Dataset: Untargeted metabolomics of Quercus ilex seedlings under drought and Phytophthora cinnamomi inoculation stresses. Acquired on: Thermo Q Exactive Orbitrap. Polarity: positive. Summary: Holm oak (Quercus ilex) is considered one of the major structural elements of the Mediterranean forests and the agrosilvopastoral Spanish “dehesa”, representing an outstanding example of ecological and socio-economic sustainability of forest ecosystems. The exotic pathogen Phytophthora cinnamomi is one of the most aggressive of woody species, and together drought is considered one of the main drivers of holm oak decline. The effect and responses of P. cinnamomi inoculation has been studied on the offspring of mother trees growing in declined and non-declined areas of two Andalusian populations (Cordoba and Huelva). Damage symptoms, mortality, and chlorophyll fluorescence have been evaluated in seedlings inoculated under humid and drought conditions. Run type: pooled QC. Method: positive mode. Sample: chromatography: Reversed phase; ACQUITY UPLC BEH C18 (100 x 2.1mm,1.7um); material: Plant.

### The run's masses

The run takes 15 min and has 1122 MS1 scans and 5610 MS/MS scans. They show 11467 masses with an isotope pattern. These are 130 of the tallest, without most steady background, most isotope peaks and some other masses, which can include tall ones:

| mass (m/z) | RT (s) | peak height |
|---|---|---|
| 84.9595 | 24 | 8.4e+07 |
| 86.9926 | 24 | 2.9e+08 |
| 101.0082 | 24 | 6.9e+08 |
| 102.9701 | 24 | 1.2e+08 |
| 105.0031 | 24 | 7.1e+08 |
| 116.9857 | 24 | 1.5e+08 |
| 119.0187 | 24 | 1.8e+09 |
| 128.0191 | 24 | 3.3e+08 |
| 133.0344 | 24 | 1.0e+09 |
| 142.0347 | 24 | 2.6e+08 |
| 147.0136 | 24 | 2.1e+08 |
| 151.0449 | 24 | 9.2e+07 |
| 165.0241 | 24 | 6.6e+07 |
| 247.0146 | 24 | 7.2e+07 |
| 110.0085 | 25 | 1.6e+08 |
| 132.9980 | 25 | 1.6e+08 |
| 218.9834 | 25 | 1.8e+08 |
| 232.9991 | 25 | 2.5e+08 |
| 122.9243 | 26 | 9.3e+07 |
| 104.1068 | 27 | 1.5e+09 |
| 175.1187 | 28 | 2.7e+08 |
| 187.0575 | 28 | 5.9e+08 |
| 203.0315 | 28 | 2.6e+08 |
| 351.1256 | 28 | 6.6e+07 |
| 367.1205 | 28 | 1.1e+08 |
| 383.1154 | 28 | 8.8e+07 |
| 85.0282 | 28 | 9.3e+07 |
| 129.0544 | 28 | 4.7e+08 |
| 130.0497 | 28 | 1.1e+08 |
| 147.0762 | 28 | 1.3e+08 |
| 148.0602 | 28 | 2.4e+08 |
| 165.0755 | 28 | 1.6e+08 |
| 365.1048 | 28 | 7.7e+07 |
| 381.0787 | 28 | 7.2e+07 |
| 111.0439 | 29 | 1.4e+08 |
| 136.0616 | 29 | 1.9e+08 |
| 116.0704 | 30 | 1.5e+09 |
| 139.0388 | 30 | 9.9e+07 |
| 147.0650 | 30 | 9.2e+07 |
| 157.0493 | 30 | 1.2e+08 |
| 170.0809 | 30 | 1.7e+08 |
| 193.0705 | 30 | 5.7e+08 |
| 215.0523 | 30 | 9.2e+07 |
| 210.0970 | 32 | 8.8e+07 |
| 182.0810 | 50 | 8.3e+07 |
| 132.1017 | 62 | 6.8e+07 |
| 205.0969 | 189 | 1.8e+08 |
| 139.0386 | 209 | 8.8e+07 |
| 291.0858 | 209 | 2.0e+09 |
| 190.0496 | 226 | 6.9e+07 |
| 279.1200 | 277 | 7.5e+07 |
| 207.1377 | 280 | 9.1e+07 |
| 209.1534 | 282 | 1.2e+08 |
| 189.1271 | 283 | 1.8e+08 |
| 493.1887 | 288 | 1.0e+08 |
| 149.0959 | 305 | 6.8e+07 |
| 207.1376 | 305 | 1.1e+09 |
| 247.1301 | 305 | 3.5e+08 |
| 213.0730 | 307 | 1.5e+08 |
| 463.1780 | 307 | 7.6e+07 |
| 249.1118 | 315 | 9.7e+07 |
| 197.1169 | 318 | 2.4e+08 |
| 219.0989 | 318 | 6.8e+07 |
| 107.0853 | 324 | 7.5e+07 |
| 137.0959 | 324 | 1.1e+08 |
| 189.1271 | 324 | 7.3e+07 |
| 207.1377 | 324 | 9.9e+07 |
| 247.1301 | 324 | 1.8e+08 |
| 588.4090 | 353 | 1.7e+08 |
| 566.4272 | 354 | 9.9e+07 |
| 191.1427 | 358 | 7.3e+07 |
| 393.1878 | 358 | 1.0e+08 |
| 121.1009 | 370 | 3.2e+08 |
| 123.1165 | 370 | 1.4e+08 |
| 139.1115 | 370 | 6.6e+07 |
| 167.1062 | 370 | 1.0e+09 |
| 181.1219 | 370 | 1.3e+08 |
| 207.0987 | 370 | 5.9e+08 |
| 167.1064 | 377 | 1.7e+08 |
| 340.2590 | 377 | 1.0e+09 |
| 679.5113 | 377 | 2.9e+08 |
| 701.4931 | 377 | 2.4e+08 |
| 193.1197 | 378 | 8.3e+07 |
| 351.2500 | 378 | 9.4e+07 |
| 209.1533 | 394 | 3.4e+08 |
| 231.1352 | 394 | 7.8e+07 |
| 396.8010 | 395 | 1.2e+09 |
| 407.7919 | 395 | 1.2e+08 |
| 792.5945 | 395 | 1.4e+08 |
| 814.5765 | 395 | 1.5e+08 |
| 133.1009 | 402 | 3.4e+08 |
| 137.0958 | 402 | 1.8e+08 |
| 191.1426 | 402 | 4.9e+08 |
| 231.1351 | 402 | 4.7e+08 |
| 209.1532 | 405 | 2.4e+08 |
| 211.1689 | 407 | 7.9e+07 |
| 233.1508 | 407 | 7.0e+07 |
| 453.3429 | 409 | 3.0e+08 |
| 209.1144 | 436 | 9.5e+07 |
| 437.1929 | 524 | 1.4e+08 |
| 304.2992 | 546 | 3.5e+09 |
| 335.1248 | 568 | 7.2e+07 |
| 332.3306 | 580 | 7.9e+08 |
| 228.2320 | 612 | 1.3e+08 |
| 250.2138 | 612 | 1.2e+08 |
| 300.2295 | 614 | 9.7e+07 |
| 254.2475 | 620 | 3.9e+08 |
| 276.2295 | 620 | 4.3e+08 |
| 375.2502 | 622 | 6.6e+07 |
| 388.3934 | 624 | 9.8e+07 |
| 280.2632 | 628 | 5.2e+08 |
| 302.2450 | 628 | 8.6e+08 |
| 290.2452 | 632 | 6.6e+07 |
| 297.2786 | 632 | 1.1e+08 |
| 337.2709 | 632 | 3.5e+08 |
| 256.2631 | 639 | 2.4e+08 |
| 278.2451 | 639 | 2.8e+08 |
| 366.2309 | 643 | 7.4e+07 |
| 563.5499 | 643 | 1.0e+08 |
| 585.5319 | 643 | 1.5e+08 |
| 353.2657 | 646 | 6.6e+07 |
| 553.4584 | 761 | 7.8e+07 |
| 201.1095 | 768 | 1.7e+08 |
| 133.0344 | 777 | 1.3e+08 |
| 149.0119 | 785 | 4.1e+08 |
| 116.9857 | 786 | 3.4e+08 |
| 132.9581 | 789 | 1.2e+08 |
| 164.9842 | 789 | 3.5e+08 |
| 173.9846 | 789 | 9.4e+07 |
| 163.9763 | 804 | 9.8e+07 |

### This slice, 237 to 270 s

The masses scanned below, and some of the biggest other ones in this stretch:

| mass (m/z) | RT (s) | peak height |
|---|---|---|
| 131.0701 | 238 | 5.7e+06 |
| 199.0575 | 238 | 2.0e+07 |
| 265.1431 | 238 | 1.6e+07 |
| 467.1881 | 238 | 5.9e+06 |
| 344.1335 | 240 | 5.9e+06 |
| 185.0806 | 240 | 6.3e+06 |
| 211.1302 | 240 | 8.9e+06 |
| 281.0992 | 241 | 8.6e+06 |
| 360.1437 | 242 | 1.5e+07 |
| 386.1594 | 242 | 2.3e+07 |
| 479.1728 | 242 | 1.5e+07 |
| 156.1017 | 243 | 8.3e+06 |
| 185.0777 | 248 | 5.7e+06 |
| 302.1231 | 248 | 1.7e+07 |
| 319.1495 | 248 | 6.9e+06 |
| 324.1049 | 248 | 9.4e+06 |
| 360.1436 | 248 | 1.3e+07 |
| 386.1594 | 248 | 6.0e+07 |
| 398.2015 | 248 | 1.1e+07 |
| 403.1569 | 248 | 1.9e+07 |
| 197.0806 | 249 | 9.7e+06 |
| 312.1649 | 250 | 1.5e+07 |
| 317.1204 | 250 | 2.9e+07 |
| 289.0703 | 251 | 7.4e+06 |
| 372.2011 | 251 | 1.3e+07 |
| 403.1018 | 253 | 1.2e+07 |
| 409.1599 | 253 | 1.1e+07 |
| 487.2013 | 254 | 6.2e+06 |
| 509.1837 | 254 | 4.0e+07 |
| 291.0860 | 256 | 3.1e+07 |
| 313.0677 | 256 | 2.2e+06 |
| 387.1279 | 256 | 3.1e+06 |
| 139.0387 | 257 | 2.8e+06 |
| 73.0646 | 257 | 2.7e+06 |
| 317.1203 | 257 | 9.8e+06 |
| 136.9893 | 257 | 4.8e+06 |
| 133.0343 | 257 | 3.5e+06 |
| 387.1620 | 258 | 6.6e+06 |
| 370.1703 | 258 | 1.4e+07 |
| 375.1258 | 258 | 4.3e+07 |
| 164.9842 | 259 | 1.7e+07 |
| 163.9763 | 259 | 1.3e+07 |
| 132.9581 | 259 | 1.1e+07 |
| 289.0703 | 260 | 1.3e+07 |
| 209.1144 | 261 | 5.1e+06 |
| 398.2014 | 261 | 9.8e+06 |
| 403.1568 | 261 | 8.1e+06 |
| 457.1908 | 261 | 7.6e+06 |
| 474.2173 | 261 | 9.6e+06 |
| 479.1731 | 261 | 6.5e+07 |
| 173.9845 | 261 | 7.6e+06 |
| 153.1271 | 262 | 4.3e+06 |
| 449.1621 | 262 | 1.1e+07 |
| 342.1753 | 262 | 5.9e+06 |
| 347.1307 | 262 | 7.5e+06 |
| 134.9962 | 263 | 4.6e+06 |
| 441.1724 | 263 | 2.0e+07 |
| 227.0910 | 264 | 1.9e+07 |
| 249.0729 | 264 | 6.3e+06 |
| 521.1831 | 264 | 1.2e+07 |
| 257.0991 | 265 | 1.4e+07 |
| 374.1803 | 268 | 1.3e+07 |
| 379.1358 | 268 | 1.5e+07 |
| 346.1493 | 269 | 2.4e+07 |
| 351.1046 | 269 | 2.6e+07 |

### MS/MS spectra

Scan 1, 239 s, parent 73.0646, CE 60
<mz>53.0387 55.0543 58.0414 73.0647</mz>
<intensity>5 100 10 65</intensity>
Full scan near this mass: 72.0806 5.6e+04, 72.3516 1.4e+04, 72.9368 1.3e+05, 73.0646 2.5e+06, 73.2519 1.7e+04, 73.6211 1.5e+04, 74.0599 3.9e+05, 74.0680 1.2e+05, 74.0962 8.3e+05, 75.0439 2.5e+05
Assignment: Likely formula C4H8O ([M+H]+, ion C4H9O+). Class: Organooxygen compounds.
Possible structures for C4H8O [M+H]+ (probability):
- Butanone, CCC(C)=O (0.30)
- 2-methylpropanal, CC(C)C=O (0.11)
- none of these (0.59)
Annotated peaks:
- 73.0647: precursor
- 55.0543: C4H7+ (H2O lost)

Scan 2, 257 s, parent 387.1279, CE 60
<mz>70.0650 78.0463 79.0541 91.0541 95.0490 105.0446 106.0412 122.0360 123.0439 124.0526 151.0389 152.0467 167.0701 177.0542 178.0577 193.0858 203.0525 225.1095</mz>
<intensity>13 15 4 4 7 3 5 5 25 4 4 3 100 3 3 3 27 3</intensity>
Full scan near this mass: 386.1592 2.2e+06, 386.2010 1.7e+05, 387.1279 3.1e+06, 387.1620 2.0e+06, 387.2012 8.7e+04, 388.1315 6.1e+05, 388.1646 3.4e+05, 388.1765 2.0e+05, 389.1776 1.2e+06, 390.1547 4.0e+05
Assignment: Low-mass fragments fit 167.0701 C9H11O3+, 123.0439 C7H7O2+, 95.0490 C6H7O+, 70.0650 C4H8N+.

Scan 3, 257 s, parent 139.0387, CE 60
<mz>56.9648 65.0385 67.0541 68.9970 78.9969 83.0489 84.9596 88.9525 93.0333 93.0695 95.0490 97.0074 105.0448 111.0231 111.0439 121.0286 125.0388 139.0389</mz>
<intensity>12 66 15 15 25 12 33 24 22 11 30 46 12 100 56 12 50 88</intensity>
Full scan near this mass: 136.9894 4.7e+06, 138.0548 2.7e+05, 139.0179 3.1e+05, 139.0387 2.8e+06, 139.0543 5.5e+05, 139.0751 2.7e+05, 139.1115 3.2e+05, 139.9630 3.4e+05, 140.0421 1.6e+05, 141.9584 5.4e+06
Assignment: Tentative composition C7H7O3+. May be an in-source fragment.

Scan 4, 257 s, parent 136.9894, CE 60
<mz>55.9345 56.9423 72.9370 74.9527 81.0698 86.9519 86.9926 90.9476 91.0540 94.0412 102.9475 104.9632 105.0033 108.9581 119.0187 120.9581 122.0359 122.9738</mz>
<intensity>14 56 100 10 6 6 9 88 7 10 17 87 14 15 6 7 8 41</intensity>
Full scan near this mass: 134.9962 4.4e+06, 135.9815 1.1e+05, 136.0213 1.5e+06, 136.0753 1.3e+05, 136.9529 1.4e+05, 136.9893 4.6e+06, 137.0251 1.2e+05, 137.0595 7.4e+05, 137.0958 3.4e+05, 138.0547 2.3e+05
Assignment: Likely inorganic or metal-containing ion.

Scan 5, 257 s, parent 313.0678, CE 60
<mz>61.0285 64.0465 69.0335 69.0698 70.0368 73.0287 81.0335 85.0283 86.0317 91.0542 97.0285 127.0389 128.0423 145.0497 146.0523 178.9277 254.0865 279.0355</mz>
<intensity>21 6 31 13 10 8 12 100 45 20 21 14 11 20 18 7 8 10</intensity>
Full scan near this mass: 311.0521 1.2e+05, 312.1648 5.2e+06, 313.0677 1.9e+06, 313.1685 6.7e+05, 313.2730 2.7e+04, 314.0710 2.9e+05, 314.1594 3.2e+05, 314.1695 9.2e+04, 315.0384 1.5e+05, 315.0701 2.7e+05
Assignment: [M+Na]+ of C15H14O6, probably epicatechin, Oc1cc(O)c2c(c1)OC(c1ccc(O)c(O)c1)C(O)C2. Another ion of the same compound would help confirm this.
Annotated peaks:
- 145.0497: C6H9O4+
- 127.0389: C6H7O3+
- 97.0285: C5H5O2+
- 91.0542: C7H7+ benzyl/tropylium
- 85.0283: C4H5O2+
- 81.0335: C5H5O+
- 73.0287: C3H5O2+
- 69.0698: C5H9+
- 69.0335: C4H5O+
- 61.0285: C2H5O2+

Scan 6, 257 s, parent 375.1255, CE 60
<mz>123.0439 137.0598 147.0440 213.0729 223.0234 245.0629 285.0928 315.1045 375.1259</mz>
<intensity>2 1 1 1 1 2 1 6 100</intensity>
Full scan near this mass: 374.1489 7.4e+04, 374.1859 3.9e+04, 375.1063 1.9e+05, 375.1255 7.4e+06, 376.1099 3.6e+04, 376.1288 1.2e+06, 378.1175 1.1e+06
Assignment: Likely formula C14H24O10 ([M+Na]+, ion C14H24NaO10+).
Annotated peaks:
- 375.1259: precursor
- 315.1045: C12H20NaO8+ (C2H4O2 lost)
- 245.0629: C8H14NaO7+
- 213.0729: C8H14NaO5+
- 147.0440: C9H7O2+
- 137.0598: C8H9O2+
- 123.0439: C7H7O2+

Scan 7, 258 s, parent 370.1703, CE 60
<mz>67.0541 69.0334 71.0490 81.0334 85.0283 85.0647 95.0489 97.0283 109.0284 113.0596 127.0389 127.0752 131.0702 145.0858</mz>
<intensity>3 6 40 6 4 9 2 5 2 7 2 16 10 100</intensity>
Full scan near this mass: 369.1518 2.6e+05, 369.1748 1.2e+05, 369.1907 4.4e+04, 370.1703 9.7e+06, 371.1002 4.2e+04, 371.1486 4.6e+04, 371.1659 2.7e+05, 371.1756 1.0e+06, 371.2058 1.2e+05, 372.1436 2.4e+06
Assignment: Comes out with scan 6, and together they fit one molecule, C14H24O10, as [M+Na]+ there and [M+NH4]+ here. So this ion is probably C14H28NO10+.
Annotated peaks:
- 145.0858: C7H13O3+
- 131.0702: C6H11O3+
- 127.0752: C7H11O2+
- 113.0596: C6H9O2+
- 97.0283: C5H5O2+
- 85.0647: C5H9O+
- 85.0283: C4H5O2+
- 81.0334: C5H5O+
- 71.0490: C4H7O+
- 69.0334: C4H5O+

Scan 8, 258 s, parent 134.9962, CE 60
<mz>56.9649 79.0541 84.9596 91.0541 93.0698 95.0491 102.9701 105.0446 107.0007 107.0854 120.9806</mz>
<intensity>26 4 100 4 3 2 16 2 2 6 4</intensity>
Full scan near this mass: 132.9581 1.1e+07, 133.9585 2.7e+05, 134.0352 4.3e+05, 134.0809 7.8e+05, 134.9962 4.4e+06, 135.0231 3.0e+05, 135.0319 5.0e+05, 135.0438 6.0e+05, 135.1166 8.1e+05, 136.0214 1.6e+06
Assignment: Reads as calcium adduct ion (CaC2H7O4+).

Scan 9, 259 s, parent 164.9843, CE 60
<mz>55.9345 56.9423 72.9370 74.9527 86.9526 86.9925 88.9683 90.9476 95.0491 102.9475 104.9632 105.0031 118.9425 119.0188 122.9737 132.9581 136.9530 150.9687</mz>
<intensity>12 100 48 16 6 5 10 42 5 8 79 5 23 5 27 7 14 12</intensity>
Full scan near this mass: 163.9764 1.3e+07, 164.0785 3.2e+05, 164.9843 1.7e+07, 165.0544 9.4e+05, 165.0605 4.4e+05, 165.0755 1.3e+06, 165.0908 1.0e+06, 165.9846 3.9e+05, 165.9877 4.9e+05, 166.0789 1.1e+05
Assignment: Likely inorganic or metal-containing ion.

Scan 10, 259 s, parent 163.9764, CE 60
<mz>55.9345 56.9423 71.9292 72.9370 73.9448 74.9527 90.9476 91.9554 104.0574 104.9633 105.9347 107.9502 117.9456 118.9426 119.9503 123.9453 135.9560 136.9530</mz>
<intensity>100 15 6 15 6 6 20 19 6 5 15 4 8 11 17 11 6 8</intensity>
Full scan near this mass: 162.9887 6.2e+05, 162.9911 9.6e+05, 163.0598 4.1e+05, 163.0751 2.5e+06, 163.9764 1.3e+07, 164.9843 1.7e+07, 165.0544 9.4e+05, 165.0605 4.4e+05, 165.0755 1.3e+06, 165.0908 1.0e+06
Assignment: Likely inorganic or metal-containing ion.

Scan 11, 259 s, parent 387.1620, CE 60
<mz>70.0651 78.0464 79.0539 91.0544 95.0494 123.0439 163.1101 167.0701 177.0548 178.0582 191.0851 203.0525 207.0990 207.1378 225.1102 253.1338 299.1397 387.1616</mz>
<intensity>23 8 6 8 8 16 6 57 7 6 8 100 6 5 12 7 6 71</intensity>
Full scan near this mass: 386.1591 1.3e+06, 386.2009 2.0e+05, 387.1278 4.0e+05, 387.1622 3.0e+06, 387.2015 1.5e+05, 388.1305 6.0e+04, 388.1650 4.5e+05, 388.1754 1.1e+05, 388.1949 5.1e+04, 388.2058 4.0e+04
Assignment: Precursor loses C6H10O5 to 225.1102. Low-mass fragments fit 167.0701 C9H11O3+, 123.0439 C7H7O2+, 95.0494 C6H7O+, 91.0544 C7H7+, 79.0539 C6H7+, 70.0651 C4H8N+. Commonly read as 70.0651 (proline immonium), though other structures fit.

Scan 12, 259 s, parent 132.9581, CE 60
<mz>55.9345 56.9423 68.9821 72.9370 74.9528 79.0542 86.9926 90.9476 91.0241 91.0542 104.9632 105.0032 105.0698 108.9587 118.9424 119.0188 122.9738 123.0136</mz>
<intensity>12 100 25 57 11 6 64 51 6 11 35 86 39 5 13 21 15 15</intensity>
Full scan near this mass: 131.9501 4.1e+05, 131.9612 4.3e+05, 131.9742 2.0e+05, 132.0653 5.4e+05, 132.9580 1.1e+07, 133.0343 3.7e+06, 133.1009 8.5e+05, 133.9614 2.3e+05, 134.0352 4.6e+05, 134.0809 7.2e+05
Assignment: Likely inorganic or metal-containing ion.

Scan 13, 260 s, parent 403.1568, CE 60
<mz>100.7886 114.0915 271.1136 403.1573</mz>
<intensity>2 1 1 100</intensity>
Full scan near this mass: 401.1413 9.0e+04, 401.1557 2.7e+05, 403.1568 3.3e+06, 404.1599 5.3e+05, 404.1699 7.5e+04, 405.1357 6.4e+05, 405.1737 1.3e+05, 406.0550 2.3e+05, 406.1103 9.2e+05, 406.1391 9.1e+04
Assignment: Composition C16H28NaO10+; not identified further. Another ion of the same compound would help confirm this.

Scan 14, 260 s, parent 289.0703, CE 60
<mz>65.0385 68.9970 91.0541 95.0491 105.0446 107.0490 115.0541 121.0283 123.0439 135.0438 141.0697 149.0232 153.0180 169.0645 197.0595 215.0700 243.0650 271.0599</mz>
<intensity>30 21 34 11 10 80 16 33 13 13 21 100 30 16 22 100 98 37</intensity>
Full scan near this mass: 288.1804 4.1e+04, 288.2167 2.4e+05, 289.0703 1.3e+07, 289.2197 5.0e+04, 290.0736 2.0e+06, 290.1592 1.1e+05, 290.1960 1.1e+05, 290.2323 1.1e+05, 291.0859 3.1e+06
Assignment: Level 3: C15H12O6 | [M+H]+ | Dihydrokaempferol or isomer | O=C1c2c(O)cc(O)cc2OC(c2ccc(O)cc2)C1O The isomer Maesopsin (O=C1c2c(O)cc(O)cc2OC1(O)Cc1ccc(O)cc1) fits about as well.
Annotated peaks:
- 271.0599: C15H11O5+ (H2O lost)
- 243.0650: C14H11O4+ (CH2O2 lost)
- 215.0700: C13H11O3+ (C2H2O3 lost)
- 197.0595: C13H9O2+ (C2H4O4 lost)
- 169.0645: C12H9O+
- 153.0180: C7H5O4+
- 149.0232: C8H5O3+
- 141.0697: C11H9+
- 121.0283: C7H5O2+
- 115.0541: C9H7+
- 107.0490: C7H7O+
- 91.0541: C7H7+
- 68.9970: C3HO2+
- 65.0385: C5H5+

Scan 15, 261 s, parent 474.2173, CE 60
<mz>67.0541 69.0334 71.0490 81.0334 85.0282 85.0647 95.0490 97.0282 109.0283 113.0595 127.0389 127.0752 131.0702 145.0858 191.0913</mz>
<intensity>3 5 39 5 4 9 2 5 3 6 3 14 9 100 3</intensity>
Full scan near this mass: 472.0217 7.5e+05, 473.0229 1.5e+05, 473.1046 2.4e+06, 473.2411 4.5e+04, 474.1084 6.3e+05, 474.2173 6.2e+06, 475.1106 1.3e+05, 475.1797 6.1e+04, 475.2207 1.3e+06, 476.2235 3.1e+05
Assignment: Likely formula C18H32O13 ([M+NH4]+, ion C18H36NO13+). Class: Fatty Acyls.
Annotated peaks:
- 145.0858: C7H13O3+
- 131.0702: C6H11O3+
- 127.0752: C7H11O2+
- 113.0595: C6H9O2+
- 97.0282: C5H5O2+
- 85.0647: C5H9O+
- 81.0334: C5H5O+
- 71.0490: C4H7O+
- 69.0334: C4H5O+

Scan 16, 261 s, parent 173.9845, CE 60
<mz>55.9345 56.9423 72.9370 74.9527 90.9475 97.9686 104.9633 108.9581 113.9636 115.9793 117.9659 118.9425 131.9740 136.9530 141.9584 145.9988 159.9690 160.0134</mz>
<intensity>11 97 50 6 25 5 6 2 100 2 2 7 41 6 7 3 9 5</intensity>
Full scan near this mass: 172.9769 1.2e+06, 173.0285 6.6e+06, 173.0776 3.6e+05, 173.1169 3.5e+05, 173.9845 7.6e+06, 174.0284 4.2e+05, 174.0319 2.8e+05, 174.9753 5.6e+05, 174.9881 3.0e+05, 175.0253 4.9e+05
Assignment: Likely inorganic or metal-containing ion.

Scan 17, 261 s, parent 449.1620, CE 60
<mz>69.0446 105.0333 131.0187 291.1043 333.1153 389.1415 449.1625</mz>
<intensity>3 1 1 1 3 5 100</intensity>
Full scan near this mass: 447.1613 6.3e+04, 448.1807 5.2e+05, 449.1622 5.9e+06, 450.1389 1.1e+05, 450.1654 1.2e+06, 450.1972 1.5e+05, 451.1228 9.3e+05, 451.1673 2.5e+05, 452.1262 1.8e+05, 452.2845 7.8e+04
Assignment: Tentative composition C17H30NaO12+.
Annotated peaks:
- 449.1625: precursor
- 389.1415: C15H26NaO10+ (C2H4O2 lost)
- 333.1153: C12H22NaO9+
- 291.1043: C10H20NaO8+
- 105.0333: C7H5O+

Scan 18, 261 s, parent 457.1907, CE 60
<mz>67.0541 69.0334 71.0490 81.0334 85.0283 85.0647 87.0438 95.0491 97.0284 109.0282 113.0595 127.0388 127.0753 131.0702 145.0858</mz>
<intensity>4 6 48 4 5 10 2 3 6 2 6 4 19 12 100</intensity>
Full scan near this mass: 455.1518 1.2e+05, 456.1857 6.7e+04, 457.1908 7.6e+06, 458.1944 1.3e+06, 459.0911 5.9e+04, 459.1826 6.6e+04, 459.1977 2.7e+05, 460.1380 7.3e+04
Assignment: Elutes with scan 15, and together they fit one molecule, C18H32O13, as [M+NH4]+ there and [M+H]+ here. The ion is then C18H33O13+.
Annotated peaks:
- 145.0858: C7H13O3+
- 131.0702: C6H11O3+
- 127.0753: C7H11O2+
- 113.0595: C6H9O2+
- 97.0284: C5H5O2+
- 85.0647: C5H9O+
- 85.0283: C4H5O2+
- 81.0334: C5H5O+
- 71.0490: C4H7O+
- 69.0334: C4H5O+

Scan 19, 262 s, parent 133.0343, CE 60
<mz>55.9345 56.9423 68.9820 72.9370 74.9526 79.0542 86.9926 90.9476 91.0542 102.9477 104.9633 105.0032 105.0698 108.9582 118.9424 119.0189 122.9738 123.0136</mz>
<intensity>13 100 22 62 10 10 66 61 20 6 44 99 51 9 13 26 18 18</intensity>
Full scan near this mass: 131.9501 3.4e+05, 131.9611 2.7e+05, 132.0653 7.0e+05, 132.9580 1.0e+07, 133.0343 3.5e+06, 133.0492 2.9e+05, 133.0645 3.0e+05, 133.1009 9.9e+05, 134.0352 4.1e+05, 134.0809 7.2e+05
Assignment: Reads as magnesium adduct ion (MgC3H9O4+). The spectrum may be mixed.

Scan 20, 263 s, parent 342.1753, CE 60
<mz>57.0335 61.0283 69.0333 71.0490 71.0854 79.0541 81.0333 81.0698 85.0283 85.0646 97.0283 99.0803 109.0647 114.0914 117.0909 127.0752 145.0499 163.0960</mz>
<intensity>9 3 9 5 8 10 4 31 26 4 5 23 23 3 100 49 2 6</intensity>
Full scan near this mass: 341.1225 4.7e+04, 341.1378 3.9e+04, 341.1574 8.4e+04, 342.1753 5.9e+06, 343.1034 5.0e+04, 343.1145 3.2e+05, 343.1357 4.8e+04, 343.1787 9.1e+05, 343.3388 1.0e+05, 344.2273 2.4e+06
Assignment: Likely formula C13H24O9 ([M+NH4]+, ion C13H28NO9+).
Annotated peaks:
- 163.0960: C7H15O4+
- 127.0752: C7H11O2+
- 117.0909: C6H13O2+
- 109.0647: C7H9O+
- 99.0803: C6H11O+
- 97.0283: C5H5O2+
- 85.0646: C5H9O+
- 85.0283: C4H5O2+
- 81.0698: C6H9+
- 81.0333: C5H5O+
- 79.0541: C6H7+
- 71.0854: C5H11+
- 71.0490: C4H7O+
- 69.0333: C4H5O+
- 57.0335: C3H5O+

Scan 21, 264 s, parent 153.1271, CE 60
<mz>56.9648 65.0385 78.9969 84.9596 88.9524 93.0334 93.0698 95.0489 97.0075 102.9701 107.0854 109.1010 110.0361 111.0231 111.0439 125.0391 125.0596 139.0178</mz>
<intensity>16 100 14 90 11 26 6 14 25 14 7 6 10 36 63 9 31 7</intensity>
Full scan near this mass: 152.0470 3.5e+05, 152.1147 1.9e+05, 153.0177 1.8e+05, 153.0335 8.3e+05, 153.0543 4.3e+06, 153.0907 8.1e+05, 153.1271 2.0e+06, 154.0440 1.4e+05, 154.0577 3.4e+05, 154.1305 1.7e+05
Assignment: Composition C10H17O+; not identified further. Much of the strong signal is not assigned to this ion. The spectrum may be mixed.

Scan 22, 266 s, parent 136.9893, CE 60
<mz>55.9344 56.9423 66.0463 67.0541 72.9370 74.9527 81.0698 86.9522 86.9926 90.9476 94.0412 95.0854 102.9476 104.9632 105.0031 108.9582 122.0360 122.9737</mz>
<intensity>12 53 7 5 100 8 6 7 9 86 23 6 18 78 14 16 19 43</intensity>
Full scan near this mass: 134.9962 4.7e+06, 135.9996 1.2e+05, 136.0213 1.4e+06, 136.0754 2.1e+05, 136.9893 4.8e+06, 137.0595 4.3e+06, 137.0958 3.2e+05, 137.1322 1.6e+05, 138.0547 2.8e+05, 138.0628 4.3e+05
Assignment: Likely inorganic or metal-containing ion. The spectrum may be mixed.

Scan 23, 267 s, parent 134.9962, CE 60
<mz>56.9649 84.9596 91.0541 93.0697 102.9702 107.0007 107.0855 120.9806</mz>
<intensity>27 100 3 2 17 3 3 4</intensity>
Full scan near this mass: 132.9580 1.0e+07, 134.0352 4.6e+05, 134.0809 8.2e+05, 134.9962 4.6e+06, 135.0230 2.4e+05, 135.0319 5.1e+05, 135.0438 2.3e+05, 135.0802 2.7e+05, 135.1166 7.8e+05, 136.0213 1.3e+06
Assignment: Reads as calcium adduct ion (CaC2H7O4+).

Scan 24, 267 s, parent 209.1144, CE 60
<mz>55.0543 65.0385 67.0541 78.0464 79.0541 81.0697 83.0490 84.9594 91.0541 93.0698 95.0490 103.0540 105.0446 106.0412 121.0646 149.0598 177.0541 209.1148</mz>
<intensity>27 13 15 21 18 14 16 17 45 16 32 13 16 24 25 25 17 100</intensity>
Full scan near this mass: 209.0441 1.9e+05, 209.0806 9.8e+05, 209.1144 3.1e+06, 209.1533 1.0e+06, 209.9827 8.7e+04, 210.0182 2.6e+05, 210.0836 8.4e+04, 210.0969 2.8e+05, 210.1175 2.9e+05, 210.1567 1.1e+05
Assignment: Composition C10H18NaO3+; not identified further. A better scan would help confirm this.
Possible structures for C10H18O3 [M+Na]+ (probability):
- Epomediol, CC1(C)OC2(C)C(O)CC1CC2O (0.12)
- none of these (0.88)
Annotated peaks:
- 209.1148: precursor
- 121.0646: C8H9O+
- 103.0540: C8H7+
- 95.0490: C6H7O+
- 93.0698: C7H9+
- 91.0541: C7H7+
- 83.0490: C5H7O+
- 81.0697: C6H9+
- 79.0541: C6H7+
- 78.0464: C6H6+•
- 67.0541: C5H7+
- 65.0385: C5H5+
- 55.0543: C4H7+

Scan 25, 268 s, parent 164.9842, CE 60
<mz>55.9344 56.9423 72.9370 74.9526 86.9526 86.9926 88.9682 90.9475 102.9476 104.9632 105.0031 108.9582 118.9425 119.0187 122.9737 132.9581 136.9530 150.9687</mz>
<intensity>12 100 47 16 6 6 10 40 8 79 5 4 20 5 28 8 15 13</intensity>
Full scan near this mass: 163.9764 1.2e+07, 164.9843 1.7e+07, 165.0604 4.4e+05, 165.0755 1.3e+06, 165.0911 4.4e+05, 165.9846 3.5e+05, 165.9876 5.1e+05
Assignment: Likely inorganic or metal-containing ion.

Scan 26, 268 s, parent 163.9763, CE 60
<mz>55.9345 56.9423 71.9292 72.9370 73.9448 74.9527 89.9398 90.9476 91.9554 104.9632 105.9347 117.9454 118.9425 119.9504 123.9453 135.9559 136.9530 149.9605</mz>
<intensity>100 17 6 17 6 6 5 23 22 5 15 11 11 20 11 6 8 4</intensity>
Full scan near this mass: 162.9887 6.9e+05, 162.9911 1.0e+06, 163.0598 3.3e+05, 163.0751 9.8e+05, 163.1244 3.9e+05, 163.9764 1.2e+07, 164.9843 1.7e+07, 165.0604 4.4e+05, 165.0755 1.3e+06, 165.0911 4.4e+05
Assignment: Likely inorganic or metal-containing ion.

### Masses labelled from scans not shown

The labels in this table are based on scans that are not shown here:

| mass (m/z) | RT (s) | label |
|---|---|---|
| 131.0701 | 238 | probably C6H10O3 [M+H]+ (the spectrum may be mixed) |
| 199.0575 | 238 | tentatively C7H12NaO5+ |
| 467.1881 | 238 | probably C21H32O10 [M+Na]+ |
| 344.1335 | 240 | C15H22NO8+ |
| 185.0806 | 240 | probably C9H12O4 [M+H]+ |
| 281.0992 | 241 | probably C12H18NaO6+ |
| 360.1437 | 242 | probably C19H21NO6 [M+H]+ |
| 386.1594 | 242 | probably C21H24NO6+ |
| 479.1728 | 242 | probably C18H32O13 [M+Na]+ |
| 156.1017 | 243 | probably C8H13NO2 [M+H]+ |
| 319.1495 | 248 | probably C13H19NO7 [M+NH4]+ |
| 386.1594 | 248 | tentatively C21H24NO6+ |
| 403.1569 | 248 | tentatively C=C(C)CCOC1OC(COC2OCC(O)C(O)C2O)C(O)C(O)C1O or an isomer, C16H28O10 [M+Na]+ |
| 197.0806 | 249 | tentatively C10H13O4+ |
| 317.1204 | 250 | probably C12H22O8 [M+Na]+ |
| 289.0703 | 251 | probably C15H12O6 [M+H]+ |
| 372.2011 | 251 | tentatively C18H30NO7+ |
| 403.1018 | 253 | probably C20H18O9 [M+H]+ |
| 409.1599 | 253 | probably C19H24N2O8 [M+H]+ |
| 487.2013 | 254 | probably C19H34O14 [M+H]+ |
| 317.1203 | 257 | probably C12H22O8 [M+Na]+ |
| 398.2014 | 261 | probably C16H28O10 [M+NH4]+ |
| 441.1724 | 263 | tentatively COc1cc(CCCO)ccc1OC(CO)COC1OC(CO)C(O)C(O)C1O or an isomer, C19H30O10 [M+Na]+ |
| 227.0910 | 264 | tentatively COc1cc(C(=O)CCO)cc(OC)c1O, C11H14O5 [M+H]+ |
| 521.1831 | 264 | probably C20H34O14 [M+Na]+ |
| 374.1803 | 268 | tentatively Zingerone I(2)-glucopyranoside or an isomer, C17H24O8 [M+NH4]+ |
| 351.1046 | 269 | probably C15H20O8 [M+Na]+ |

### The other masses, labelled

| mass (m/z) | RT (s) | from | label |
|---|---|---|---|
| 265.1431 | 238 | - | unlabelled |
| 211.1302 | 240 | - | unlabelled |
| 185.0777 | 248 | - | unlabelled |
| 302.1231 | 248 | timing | probably [M+H]+ of the molecule that gives 319.1495 (C13H19NO7) |
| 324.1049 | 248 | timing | probably [M+Na]+ of the molecule that gives 319.1495 (C13H19NO7) |
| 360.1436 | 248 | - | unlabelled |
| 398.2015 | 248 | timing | probably [M+NH4]+ of the molecule that gives 403.1569 (tentatively C=C(C)CCOC1OC(COC2OCC(O)C(O)C2O)C(O)C(O)C1O or an isomer) |
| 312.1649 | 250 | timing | probably [M+NH4]+ of the molecule that gives 317.1204 (C12H22O8) |
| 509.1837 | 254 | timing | probably [M+Na]+ of the molecule that gives 487.2013 (C19H34O14) |
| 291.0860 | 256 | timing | probably [M+H]+ of the molecule that gives 313.0677 (likely epicatechin) |
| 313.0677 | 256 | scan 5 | likely epicatechin, C15H14O6 [M+Na]+ |
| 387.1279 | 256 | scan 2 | unlabelled |
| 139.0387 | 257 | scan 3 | tentatively C7H7O3+ |
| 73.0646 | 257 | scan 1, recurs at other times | probably C4H8O [M+H]+ (perhaps background, or a peak's tail) |
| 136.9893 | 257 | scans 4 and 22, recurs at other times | probably an inorganic or metal-containing ion (perhaps background, or a peak's tail) |
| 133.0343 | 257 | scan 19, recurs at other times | probably a magnesium adduct ion (perhaps background, or a peak's tail) |
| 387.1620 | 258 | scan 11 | unlabelled |
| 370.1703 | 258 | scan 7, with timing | probably [M+NH4]+ of the molecule that gives 375.1258 (C14H24O10) |
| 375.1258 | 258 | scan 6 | probably C14H24O10 [M+Na]+ |
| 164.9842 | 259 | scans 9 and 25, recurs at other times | probably an inorganic or metal-containing ion (perhaps background, or a peak's tail) |
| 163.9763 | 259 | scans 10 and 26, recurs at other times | probably an inorganic or metal-containing ion (perhaps background, or a peak's tail) |
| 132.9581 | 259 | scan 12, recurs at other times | probably an inorganic or metal-containing ion (perhaps background, or a peak's tail) |
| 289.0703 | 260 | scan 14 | tentatively Dihydrokaempferol or an isomer, C15H12O6 [M+H]+ |
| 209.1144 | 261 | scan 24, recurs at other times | probably C10H18NaO3+ (perhaps background, or a peak's tail) |
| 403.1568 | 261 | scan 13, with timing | probably [M+Na]+ of the molecule that gives 398.2014 (C16H28O10) |
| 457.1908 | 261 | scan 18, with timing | probably [M+H]+ of the molecule that gives 474.2173 (C18H32O13) |
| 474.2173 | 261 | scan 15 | probably C18H32O13 [M+NH4]+ |
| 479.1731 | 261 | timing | probably [M+Na]+ of the molecule that gives 474.2173 (C18H32O13) |
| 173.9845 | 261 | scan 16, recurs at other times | probably an inorganic or metal-containing ion (perhaps background, or a peak's tail) |
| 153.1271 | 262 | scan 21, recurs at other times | probably C10H17O+ (the spectrum may be mixed) (perhaps background, or a peak's tail) |
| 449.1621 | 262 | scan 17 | tentatively C17H30NaO12+ |
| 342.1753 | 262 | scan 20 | probably C13H24O9 [M+NH4]+ |
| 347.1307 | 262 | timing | probably [M+Na]+ of the molecule that gives 342.1753 (C13H24O9) |
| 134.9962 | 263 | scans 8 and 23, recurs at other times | probably a calcium adduct ion (perhaps background, or a peak's tail) |
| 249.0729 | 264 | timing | probably [M+Na]+ of the molecule that gives 227.0910 (tentatively COc1cc(C(=O)CCO)cc(OC)c1O) |
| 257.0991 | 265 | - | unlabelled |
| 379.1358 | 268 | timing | probably [M+Na]+ of the molecule that gives 374.1803 (tentatively Zingerone I(2)-glucopyranoside or an isomer) |
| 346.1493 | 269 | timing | probably [M+NH4]+ of the molecule that gives 351.1046 (C15H20O8) |

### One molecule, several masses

- At 248 s, 2 masses probably come from one molecule, tentatively C=C(C)CCOC1OC(COC2OCC(O)C(O)C2O)C(O)C(O)C1O or an isomer (C16H28O10): 403.1569 [M+Na]+ and 398.2015 [M+NH4]+.
- At 248 s, 3 masses probably come from one molecule, C13H19NO7: 319.1495 [M+NH4]+, 302.1231 [M+H]+ and 324.1049 [M+Na]+.
- At 250 s, 2 masses probably come from one molecule, C12H22O8: 317.1204 [M+Na]+ and 312.1649 [M+NH4]+.
- At 254 s, 2 masses probably come from one molecule, C19H34O14: 487.2013 [M+H]+ and 509.1837 [M+Na]+.
- At 256 s, 2 masses probably come from one molecule, likely epicatechin (C15H14O6): 313.0677 [M+Na]+ and 291.0860 [M+H]+.
- At 258 s, 2 masses probably come from one molecule, C14H24O10: 375.1258 [M+Na]+ and 370.1703 [M+NH4]+.
- At 261 s, 3 masses probably come from one molecule, C18H32O13: 474.2173 [M+NH4]+, 457.1908 [M+H]+ and 479.1731 [M+Na]+.
- At 261 s, 2 masses probably come from one molecule, C16H28O10: 398.2014 [M+NH4]+ and 403.1568 [M+Na]+.
- At 262 s, 2 masses probably come from one molecule, C13H24O9: 342.1753 [M+NH4]+ and 347.1307 [M+Na]+.
- At 264 s, 2 masses probably come from one molecule, tentatively COc1cc(C(=O)CCO)cc(OC)c1O (C11H14O5): 227.0910 [M+H]+ and 249.0729 [M+Na]+.
- At 268 s, 2 masses probably come from one molecule, tentatively Zingerone I(2)-glucopyranoside or an isomer (C17H24O8): 374.1803 [M+NH4]+ and 379.1358 [M+Na]+.
- At 269 s, 2 masses probably come from one molecule, C15H20O8: 351.1046 [M+Na]+ and 346.1493 [M+NH4]+.